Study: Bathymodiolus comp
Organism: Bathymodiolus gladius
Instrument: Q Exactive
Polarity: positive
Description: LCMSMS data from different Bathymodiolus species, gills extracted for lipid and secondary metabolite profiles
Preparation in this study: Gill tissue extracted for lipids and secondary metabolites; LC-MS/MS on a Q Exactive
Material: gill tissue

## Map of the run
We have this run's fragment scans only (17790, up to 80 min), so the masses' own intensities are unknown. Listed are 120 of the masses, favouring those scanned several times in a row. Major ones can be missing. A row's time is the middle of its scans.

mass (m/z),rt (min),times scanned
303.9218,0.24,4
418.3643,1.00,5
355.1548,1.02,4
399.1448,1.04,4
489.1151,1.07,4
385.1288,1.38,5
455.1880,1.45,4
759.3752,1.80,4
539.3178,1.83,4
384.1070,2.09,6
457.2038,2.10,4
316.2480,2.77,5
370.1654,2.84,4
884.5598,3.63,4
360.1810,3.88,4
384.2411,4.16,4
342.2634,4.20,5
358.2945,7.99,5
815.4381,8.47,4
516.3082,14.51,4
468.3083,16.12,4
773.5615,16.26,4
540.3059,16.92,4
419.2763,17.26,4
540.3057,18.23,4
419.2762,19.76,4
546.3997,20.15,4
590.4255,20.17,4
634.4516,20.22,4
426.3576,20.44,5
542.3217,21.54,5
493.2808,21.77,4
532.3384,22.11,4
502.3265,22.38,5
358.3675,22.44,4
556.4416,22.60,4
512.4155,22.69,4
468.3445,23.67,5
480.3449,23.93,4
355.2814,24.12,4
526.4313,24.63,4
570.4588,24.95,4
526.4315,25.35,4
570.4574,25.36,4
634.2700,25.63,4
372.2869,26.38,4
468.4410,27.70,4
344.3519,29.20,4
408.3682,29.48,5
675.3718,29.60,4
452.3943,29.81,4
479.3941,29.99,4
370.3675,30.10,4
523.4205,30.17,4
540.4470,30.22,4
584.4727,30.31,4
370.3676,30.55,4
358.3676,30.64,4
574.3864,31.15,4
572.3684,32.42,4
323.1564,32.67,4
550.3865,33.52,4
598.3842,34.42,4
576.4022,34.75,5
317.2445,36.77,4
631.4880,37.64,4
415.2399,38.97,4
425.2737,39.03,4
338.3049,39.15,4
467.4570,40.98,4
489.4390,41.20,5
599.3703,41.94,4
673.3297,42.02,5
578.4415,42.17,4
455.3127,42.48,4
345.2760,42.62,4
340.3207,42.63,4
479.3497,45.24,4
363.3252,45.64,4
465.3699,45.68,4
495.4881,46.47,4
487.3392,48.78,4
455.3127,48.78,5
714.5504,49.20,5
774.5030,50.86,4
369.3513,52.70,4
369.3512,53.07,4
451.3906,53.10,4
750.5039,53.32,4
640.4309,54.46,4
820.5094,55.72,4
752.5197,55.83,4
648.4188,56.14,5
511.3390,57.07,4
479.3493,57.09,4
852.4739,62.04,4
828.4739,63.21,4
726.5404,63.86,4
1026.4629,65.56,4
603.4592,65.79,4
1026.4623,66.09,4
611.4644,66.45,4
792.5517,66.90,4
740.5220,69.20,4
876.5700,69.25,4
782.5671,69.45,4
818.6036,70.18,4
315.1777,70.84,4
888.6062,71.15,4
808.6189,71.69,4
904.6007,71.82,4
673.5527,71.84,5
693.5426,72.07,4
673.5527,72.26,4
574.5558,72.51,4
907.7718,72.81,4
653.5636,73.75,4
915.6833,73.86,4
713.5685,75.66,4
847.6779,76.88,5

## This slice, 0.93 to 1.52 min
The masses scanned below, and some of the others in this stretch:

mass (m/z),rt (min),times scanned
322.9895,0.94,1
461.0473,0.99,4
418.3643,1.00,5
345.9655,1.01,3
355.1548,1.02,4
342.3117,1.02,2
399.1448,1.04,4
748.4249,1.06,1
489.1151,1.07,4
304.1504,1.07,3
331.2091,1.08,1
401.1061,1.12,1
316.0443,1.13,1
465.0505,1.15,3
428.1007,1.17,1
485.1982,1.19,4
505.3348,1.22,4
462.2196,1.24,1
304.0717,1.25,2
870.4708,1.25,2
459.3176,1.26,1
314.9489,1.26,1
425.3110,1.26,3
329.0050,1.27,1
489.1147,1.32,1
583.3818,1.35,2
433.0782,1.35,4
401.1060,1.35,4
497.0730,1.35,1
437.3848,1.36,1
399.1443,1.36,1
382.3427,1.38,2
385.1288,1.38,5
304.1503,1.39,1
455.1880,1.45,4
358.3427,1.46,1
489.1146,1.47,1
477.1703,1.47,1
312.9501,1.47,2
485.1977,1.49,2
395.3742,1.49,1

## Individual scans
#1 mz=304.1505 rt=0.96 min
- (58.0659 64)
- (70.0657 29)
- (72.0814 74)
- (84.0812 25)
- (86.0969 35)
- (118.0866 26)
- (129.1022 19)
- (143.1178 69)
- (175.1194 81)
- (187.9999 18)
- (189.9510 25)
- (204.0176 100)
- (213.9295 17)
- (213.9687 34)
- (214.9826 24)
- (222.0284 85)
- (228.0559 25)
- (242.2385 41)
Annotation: Best ion formula, uncertain: C12H22N3O6+. A better scan would help confirm this.

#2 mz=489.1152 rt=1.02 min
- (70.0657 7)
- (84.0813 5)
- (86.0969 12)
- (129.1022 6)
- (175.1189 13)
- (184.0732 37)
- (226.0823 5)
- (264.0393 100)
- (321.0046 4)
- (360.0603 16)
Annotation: [M+H]+ of C14H26N4O11P2. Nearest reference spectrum Citicoline, C[N+](C)(C)CCOP(=O)([O-])OP(=O)(O)OCC1OC(n2ccc(N)nc2=O)C(O)C1O; the fit is partial, so an isomer is as likely.
Peaks:
  86.0969 C5H12N+
  184.0732 C5H15NO4P+
  226.0823 C9H12N3O4+
  264.0393 C7H11N3O6P+
  360.0603 C12H15N3O8P+

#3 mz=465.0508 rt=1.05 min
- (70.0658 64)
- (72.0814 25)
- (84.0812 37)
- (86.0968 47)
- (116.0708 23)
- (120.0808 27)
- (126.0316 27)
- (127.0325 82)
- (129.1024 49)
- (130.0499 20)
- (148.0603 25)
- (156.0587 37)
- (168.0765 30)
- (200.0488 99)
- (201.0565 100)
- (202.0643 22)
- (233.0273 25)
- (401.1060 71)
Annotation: Low-mass fragments fit 130.0499 C5H8NO3+, 129.1024 C6H13N2O+, 120.0808 C8H10N+, 116.0708 C5H10NO2+, 86.0968 C5H12N+, 84.0812 C5H10N+, 72.0814 C4H10N+, 70.0658 C4H8N+. Possible markers: 120.0808 (phenylalanine immonium), 86.0968 (leucine or isoleucine immonium), 84.0812 (lysine or pipecolate immonium).

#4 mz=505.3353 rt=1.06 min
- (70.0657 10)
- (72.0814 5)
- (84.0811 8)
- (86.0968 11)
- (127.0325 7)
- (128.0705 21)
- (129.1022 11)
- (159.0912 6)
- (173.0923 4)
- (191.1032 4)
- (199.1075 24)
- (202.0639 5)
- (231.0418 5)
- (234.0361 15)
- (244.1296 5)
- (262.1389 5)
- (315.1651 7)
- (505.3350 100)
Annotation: Low-mass fragments fit 173.0923 C7H13N2O3+, 129.1022 C6H13N2O+, 128.0705 C6H10NO2+, 86.0968 C5H12N+, 84.0811 C5H10N+, 72.0814 C4H10N+, 70.0657 C4H8N+. Possible markers: 86.0968 (leucine or isoleucine immonium), 84.0811 (lysine or pipecolate immonium), 70.0657 (proline immonium).

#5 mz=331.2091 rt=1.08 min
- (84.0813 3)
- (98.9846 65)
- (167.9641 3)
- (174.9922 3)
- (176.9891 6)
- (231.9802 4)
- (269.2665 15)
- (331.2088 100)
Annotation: [M+Na]+ of C15H32O6; a weak lead is PPG (5), CC(O)COC(C)COC(C)COC(C)COC(C)CO or something close to it. Another ion of the same compound would help confirm this. Confidence 0.68.

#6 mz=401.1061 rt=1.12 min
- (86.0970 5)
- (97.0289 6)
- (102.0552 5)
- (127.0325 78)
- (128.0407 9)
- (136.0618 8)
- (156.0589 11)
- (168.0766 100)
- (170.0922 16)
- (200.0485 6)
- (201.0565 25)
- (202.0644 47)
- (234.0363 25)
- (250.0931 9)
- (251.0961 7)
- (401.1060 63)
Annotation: Likely formula C14H20N6O4S2 ([M+H]+, ion C14H21N6O4S2+). Confidence 0.94.
Peaks:
  86.0970 C5H12N+
  97.0289 C5H5O2+
  102.0552 C4H8NO2+
  127.0325 C5H7N2S+
  136.0618 C5H6N5+
  156.0589 C6H10N3S+
  168.0766 C7H10N3O2+
  170.0922 C7H12N3O2+
  200.0485 C7H10N3O2S+
  202.0644 C7H12N3O2S+
  234.0363 C7H12N3O2S2+
  251.0961 C11H15N4OS+
  401.1060 precursor
Ranked candidates for C14H20N6O4S2 [M+H]+:
  ovothiol A disulfide, Cn1cnc(SSc2ncn(C)c2CC(N)C(=O)O)c1CC(N)C(=O)O, p=44%
  Cn1cnc(CC(N)C(=O)O)c1SSc1c(CC(N)C(=O)O)ncn1C, p=14%
  not listed, p=42%

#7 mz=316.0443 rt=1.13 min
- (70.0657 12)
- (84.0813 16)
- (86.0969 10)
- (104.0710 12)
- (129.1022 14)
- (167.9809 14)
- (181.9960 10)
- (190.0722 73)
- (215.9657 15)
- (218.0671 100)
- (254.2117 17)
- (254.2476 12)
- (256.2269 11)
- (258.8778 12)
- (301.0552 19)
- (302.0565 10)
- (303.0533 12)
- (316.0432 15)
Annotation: Precursor loses H3PO4 to 218.0671. Low-mass fragments fit 104.0710 C4H10NO2+, 86.0969 C5H12N+, 84.0813 C5H10N+, 70.0657 C4H8N+. Possible markers: 84.0813 (lysine or pipecolate immonium).

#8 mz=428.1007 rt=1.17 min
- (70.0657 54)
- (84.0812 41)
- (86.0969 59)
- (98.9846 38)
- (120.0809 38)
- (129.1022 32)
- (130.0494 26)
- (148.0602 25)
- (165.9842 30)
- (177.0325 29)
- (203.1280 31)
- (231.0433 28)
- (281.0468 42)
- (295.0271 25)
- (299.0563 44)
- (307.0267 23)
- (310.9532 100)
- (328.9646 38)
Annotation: Low-mass fragments fit 129.1022 C6H13N2O+, 120.0809 C8H10N+, 86.0969 C5H12N+, 84.0812 C5H10N+, 70.0657 C4H8N+. Possible markers: 120.0809 (phenylalanine immonium), 86.0969 (leucine or isoleucine immonium), 84.0812 (lysine or pipecolate immonium).

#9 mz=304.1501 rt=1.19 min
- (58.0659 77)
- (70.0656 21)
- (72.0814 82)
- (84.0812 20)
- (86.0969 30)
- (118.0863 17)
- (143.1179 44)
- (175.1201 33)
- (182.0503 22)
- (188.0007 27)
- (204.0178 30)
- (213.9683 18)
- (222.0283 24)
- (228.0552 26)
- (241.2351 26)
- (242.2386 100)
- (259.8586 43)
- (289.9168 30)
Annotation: Composition C12H22N3O6+; not identified further. A better scan would help confirm this.

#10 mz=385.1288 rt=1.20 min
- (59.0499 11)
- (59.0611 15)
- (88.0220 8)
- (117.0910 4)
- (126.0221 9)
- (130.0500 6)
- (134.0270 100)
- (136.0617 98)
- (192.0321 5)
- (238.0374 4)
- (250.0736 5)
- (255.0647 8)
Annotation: C14H20N6O5S, [M+H]+: S-adenosylhomocysteine or an isomer (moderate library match). Nc1ncnc2c1ncn2C1OC(CSCCC(N)C(=O)O)C(O)C1O.
Peaks:
  88.0220 C3H6NS+
  134.0270 C4H8NO2S+

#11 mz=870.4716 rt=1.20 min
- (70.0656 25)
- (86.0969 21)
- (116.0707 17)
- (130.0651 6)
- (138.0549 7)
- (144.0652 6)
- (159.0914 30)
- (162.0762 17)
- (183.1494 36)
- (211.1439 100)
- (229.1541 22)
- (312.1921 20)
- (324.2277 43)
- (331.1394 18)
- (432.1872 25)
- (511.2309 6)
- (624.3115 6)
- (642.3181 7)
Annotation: Low-mass fragments fit 138.0549 C7H8NO2+, 130.0651 C9H8N+, 116.0707 C5H10NO2+, 86.0969 C5H12N+, 70.0656 C4H8N+. Possible markers: 86.0969 (leucine or isoleucine immonium), 70.0656 (proline immonium).

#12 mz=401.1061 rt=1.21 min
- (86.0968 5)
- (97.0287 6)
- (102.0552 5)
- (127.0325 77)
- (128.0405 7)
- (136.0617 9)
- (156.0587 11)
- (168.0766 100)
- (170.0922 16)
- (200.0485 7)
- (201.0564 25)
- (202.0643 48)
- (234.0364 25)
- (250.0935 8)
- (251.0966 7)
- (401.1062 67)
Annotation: Likely formula C14H20N6O4S2 ([M+H]+, ion C14H21N6O4S2+). Confidence 0.94.
Peaks:
  86.0968 C5H12N+
  97.0287 C5H5O2+
  102.0552 C4H8NO2+
  127.0325 C5H7N2S+
  156.0587 C6H10N3S+
  168.0766 C7H10N3O2+
  170.0922 C7H12N3O2+
  200.0485 C7H10N3O2S+
  202.0643 C7H12N3O2S+
  234.0364 C7H12N3O2S2+
  251.0966 C11H15N4OS+
  401.1062 precursor
Ranked candidates for C14H20N6O4S2 [M+H]+:
  ovothiol A disulfide, Cn1cnc(SSc2ncn(C)c2CC(N)C(=O)O)c1CC(N)C(=O)O, p=44%
  Cn1cnc(CC(N)C(=O)O)c1SSc1c(CC(N)C(=O)O)ncn1C, p=14%
  not listed, p=42%

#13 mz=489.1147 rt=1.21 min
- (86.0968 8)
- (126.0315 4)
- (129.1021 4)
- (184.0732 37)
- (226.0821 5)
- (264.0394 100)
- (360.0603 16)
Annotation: C14H26N4O11P2, seen as [M+H]+. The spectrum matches Citicoline, C[N+](C)(C)CCOP(=O)([O-])OP(=O)(O)OCC1OC(n2ccc(N)nc2=O)C(O)C1O (MSI level 2).
Peaks:
  86.0968 C5H12N+
  184.0732 C5H15NO4P+ phosphocholine head group
  226.0821 C9H12N3O4+ (piece *CC1OC(n2ccc(N)nc2=O)C(O)C1O)
  360.0603 C12H15N3O8P+

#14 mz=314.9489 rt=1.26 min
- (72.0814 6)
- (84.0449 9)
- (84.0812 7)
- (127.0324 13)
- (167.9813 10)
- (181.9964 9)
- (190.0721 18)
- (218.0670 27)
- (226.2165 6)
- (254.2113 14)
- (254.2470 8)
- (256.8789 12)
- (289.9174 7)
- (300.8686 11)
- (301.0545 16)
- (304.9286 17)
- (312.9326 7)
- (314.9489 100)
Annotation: Low-mass fragments fit 84.0812 C5H10N+, 84.0449 C4H6NO+, 72.0814 C4H10N+. Possible markers: 84.0812 (lysine or pipecolate immonium), 84.0449 (glutamate or glutamine fragment).

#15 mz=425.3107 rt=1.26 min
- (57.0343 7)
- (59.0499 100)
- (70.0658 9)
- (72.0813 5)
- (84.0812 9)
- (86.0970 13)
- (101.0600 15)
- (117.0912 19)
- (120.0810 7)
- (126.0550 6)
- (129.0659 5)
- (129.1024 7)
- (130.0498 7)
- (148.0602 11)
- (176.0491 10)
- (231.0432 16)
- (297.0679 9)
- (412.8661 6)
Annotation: Low-mass fragments fit 130.0498 C5H8NO3+, 129.1024 C6H13N2O+, 129.0659 C5H9N2O2+, 126.0550 C6H8NO2+, 120.0810 C8H10N+, 117.0912 C6H13O2+, 101.0600 C5H9O2+, 86.0970 C5H12N+, 84.0812 C5H10N+, 72.0813 C4H10N+, 70.0658 C4H8N+.

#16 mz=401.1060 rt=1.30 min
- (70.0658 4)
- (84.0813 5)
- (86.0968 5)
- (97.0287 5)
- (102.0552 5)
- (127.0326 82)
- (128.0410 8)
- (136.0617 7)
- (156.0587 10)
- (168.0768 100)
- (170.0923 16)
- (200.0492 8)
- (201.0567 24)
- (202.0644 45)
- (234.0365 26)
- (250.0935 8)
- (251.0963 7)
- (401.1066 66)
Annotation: Likely formula C14H20N6O4S2 ([M+H]+, ion C14H21N6O4S2+). Confidence 0.94.
Peaks:
  70.0658 C4H8N+
  84.0813 C5H10N+
  86.0968 C5H12N+
  97.0287 C5H5O2+
  102.0552 C4H8NO2+
  127.0326 C5H7N2S+
  156.0587 C6H10N3S+
  168.0768 C7H10N3O2+
  170.0923 C7H12N3O2+
  200.0492 C7H10N3O2S+
  202.0644 C7H12N3O2S+
  234.0365 C7H12N3O2S2+
  251.0963 C11H15N4OS+
  401.1066 precursor
Ranked candidates for C14H20N6O4S2 [M+H]+:
  ovothiol A disulfide, Cn1cnc(SSc2ncn(C)c2CC(N)C(=O)O)c1CC(N)C(=O)O, p=44%
  Cn1cnc(CC(N)C(=O)O)c1SSc1c(CC(N)C(=O)O)ncn1C, p=14%
  not listed, p=42%

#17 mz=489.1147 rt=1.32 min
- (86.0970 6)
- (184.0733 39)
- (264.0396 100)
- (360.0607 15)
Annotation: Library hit: Citicoline; C14H26N4O11P2; [M+H]+; O=c1nc(N)ccn1C1OC(COP(=O)(O)OP(=O)([O-])OCC[N+](C)(C)C)C(O)C1O.
Peaks:
  86.0970 C5H12N+
  184.0733 C5H15NO4P+ phosphocholine head group

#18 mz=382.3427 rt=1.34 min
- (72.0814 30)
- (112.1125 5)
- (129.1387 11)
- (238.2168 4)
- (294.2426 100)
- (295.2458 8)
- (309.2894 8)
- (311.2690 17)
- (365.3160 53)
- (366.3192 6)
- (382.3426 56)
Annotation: Likely formula C22H43N3O2 ([M+H]+, ion C22H44N3O2+). Confidence 0.85.
Peaks:
  72.0814 C4H10N+
  112.1125 C7H14N+
  129.1387 C7H17N2+
  238.2168 C15H28NO+
  294.2426 C18H32NO2+ loss of C4H12N2
  311.2690 C18H35N2O2+ loss of C4H9N
  365.3160 C22H41N2O2+ loss of NH3
  382.3426 precursor

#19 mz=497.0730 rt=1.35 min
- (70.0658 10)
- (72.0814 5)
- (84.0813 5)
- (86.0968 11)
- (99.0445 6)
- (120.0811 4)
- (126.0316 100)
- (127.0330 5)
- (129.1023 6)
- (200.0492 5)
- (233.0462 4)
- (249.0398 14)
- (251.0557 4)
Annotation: Low-mass fragments fit 129.1023 C6H13N2O+, 99.0445 C5H7O2+, 86.0968 C5H12N+, 84.0813 C5H10N+, 72.0814 C4H10N+, 70.0658 C4H8N+.

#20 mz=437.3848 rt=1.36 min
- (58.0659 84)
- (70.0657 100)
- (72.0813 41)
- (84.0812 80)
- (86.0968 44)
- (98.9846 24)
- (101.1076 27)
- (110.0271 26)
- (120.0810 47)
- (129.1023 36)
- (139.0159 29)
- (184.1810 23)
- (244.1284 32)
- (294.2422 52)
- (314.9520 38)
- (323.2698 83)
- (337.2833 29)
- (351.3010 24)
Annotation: Best ion formula, uncertain: C25H49N4O2+. Confidence 0.61.
Peaks:
  58.0659 C3H8N+
  70.0657 C4H8N+
  72.0813 C4H10N+
  84.0812 C5H10N+
  86.0968 C5H12N+
  101.1076 C5H13N2+
  120.0810 C8H10N+
  129.1023 C6H13N2O+
  184.1810 C10H22N3+
  294.2422 C16H30N4O+•
  323.2698 C19H35N2O2+
  351.3010 C21H39N2O2+ loss of C4H10N2

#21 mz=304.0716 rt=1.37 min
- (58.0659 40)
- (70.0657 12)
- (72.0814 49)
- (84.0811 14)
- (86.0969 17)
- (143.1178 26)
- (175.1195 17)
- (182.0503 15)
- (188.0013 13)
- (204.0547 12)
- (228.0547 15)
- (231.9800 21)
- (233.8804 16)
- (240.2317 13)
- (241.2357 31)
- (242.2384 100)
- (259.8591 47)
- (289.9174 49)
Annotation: Low-mass fragments fit 86.0969 C5H12N+, 84.0811 C5H10N+, 72.0814 C4H10N+, 70.0657 C4H8N+. Possible markers: 86.0969 (leucine or isoleucine immonium).

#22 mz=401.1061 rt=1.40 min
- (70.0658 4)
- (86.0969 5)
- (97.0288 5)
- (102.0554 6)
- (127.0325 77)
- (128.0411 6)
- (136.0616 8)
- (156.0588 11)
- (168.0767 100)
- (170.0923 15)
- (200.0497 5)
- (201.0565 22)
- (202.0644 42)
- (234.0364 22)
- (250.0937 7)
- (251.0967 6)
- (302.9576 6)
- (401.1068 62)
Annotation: Likely formula C14H20N6O4S2 ([M+H]+, ion C14H21N6O4S2+). Confidence 0.94. Likely class: Carboxylic acids and derivatives.
Peaks:
  70.0658 C4H8N+
  86.0969 C5H12N+
  97.0288 C5H5O2+
  102.0554 C4H8NO2+
  127.0325 C5H7N2S+
  156.0588 C6H10N3S+
  168.0767 C7H10N3O2+
  170.0923 C7H12N3O2+
  200.0497 C7H10N3O2S+
  202.0644 C7H12N3O2S+
  234.0364 C7H12N3O2S2+
  251.0967 C11H15N4OS+
  401.1068 precursor
Ranked candidates for C14H20N6O4S2 [M+H]+:
  ovothiol A disulfide, Cn1cnc(SSc2ncn(C)c2CC(N)C(=O)O)c1CC(N)C(=O)O, p=44%
  Cn1cnc(CC(N)C(=O)O)c1SSc1c(CC(N)C(=O)O)ncn1C, p=14%
  not listed, p=42%

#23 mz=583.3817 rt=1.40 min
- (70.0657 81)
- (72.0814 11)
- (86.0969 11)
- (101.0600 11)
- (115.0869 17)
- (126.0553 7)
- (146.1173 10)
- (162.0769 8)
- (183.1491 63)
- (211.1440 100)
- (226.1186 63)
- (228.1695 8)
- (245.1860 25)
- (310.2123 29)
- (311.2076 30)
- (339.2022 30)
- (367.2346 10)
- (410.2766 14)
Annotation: Best ion formula, uncertain: C28H51N6O7+. The call may need more than this one scan. Confidence 0.51.
Peaks:
  70.0657 C4H8N+
  72.0814 C4H10N+
  86.0969 C5H12N+
  101.0600 C5H9O2+
  115.0869 C5H11N2O+
  126.0553 C6H8NO2+
  146.1173 C7H16NO2+
  183.1491 C10H19N2O+
  211.1440 C11H19N2O2+
  226.1186 C10H16N3O3+
  245.1860 C12H25N2O3+
  367.2346 C18H31N4O4+
  410.2766 C20H36N5O4+

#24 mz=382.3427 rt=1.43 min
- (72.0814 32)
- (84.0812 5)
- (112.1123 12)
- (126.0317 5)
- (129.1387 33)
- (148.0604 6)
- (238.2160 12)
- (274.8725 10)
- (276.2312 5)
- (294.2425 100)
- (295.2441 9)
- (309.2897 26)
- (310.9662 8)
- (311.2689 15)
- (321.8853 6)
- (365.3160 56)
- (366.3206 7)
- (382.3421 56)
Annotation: Likely formula C22H43N3O2 ([M+H]+, ion C22H44N3O2+). Confidence 0.85.
Peaks:
  72.0814 C4H10N+
  84.0812 C5H10N+
  112.1123 C7H14N+
  129.1387 C7H17N2+
  294.2425 C18H32NO2+ loss of C4H12N2
  365.3160 C22H41N2O2+ loss of NH3
  382.3421 precursor

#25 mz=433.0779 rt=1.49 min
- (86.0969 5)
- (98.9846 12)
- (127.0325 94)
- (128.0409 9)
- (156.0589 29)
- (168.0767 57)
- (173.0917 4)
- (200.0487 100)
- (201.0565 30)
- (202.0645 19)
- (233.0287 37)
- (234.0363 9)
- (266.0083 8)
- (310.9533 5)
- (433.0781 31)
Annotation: Likely formula C14H20N6O4S3 ([M+H]+, ion C14H21N6O4S3+). Confidence 0.88.
Peaks:
  86.0969 C5H12N+
  127.0325 C5H7N2S+
  156.0589 C6H10N3S+
  168.0767 C7H10N3O2+
  173.0917 C7H13N2O3+
  200.0487 C7H10N3O2S+
  202.0645 C7H12N3O2S+
  234.0363 C7H12N3O2S2+
  433.0781 precursor
Ranked candidates for C14H20N6O4S3 [M+H]+:
  Cn1cnc(SSSc2ncn(C)c2CC(N)C(=O)O)c1CC(N)C(=O)O (in silico), p=19%
  not listed, p=81%

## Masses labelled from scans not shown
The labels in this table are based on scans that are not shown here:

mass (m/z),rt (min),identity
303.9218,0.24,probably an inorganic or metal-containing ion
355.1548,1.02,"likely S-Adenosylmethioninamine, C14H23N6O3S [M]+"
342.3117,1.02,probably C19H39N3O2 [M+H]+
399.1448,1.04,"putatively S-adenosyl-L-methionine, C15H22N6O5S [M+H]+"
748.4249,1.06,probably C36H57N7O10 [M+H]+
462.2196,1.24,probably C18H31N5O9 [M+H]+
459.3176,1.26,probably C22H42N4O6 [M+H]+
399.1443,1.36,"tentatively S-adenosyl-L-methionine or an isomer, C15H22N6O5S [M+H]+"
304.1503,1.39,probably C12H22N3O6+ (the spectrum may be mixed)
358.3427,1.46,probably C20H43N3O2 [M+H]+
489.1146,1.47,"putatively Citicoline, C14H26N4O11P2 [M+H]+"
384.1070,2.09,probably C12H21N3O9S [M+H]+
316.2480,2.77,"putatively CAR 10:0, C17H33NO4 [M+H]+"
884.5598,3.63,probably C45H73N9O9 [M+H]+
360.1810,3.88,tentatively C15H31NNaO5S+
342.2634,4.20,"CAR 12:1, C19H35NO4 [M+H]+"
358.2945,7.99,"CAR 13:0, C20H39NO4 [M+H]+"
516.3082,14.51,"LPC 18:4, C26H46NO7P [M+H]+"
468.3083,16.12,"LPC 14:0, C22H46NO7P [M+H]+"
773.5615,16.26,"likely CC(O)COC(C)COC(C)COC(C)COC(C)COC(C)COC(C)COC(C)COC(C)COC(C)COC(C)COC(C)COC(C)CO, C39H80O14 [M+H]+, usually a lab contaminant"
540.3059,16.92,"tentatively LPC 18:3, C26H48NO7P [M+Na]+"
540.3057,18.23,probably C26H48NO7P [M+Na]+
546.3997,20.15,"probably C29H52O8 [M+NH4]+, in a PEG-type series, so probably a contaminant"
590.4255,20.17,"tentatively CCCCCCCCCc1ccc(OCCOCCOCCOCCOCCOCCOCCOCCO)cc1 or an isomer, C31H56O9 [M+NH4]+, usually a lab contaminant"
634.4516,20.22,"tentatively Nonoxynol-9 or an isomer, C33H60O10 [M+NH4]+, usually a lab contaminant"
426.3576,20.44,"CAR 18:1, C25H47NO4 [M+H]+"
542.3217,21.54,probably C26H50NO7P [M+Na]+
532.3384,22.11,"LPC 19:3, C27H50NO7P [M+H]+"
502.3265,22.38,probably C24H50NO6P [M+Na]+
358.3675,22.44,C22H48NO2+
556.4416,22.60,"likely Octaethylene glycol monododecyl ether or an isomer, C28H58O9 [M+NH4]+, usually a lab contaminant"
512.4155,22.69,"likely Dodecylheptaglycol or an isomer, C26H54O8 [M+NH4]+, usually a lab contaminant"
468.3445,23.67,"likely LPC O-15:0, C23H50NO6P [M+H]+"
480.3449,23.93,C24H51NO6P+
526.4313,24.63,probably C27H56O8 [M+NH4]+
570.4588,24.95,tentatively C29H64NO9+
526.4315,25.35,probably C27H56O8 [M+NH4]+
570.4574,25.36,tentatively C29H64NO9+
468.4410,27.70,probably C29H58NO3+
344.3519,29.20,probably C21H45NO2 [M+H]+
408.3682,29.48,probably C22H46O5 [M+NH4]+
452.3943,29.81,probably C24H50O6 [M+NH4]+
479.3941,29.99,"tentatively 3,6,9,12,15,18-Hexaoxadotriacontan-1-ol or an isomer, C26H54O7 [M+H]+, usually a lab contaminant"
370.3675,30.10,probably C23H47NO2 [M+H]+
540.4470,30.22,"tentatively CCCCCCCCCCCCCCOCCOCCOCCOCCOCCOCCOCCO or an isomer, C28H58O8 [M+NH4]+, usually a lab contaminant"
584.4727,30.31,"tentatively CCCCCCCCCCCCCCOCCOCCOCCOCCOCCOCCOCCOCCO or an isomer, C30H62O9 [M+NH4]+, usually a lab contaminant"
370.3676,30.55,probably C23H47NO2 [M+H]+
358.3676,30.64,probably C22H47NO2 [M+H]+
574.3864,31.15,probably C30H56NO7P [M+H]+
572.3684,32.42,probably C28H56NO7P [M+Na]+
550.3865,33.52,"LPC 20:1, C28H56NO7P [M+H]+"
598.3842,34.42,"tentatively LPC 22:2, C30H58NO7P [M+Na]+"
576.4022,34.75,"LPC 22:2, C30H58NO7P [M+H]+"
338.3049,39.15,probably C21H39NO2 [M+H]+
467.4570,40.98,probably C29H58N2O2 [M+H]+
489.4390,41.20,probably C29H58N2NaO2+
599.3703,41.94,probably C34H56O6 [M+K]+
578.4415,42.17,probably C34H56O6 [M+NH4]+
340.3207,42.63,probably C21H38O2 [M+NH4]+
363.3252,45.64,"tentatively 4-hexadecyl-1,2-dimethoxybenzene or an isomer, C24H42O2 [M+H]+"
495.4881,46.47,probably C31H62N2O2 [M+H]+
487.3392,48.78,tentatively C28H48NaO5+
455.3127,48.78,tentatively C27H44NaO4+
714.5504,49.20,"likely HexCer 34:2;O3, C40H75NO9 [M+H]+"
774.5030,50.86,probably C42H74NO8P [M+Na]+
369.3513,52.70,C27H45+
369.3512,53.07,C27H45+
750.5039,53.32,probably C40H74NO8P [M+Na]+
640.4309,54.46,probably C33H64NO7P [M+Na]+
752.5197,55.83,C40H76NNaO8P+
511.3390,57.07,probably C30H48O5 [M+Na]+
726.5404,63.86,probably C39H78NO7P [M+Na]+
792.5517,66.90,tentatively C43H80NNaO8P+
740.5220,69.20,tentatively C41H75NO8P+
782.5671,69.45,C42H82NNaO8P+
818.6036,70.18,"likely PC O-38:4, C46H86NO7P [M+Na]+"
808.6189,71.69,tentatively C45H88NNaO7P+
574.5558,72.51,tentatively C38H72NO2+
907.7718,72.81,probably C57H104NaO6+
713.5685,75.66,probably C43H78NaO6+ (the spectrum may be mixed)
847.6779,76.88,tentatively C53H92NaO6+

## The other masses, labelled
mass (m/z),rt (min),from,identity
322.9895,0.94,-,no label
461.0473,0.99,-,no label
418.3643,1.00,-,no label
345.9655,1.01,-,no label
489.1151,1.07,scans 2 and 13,"putatively Citicoline, C14H26N4O11P2 [M+H]+"
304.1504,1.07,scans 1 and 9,tentatively C12H22N3O6+
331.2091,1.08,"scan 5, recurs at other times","tentatively PPG (5) or an isomer, C15H32O6 [M+Na]+, usually a lab contaminant (perhaps background, or a peak's tail)"
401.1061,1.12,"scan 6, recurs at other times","probably C14H20N6O4S2 [M+H]+ (perhaps background, or a peak's tail)"
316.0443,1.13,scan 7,no label
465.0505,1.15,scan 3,no label
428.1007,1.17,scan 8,no label
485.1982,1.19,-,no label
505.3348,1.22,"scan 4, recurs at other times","no label (perhaps background, or a peak's tail)"
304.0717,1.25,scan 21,no label
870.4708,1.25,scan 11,no label
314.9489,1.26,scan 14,no label
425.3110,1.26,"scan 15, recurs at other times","no label (perhaps background, or a peak's tail)"
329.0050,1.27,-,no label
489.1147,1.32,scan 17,"putatively Citicoline, C14H26N4O11P2 [M+H]+"
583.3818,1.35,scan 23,tentatively C28H51N6O7+
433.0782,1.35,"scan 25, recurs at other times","probably C14H20N6O4S3 [M+H]+ (perhaps background, or a peak's tail)"
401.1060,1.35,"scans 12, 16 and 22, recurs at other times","probably C14H20N6O4S2 [M+H]+ (perhaps background, or a peak's tail)"
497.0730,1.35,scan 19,no label
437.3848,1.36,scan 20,tentatively C25H49N4O2+
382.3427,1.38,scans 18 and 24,probably C22H43N3O2 [M+H]+
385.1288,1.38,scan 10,"tentatively S-adenosylhomocysteine or an isomer, C14H20N6O5S [M+H]+"
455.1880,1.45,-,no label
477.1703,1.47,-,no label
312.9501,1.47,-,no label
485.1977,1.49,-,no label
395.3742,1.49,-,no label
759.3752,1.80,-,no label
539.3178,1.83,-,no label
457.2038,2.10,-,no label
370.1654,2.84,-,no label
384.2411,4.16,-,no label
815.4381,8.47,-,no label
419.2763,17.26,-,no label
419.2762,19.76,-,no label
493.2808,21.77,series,"likely a PEG-type polymer or detergent, one of a series with steps of C2H4O"
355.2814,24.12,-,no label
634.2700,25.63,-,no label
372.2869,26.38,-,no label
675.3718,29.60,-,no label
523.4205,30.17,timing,"probably [M+H]+ of the molecule that gives 540.4470 (tentatively CCCCCCCCCCCCCCOCCOCCOCCOCCOCCOCCOCCO or an isomer), usually a lab contaminant"
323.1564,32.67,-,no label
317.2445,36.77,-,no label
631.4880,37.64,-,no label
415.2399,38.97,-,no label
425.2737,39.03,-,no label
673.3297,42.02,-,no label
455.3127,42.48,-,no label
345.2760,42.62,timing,probably [M+Na]+ of the molecule that gives 340.3207 (C21H38O2)
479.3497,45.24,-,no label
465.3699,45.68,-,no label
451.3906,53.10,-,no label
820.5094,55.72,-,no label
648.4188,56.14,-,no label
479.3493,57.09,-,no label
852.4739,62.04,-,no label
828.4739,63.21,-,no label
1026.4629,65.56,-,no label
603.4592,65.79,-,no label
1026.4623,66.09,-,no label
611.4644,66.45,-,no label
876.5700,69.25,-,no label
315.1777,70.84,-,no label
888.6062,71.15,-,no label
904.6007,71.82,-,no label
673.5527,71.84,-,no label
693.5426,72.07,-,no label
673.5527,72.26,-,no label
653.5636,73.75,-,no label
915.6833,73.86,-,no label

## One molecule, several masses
- At 30.22 min, 2 masses probably come from one molecule, tentatively CCCCCCCCCCCCCCOCCOCCOCCOCCOCCOCCOCCO or an isomer (C28H58O8), usually a lab contaminant: 540.4470 [M+NH4]+ and 523.4205 [M+H]+.
- At 42.63 min, 2 masses probably come from one molecule, C21H38O2: 340.3207 [M+NH4]+ and 345.2760 [M+Na]+.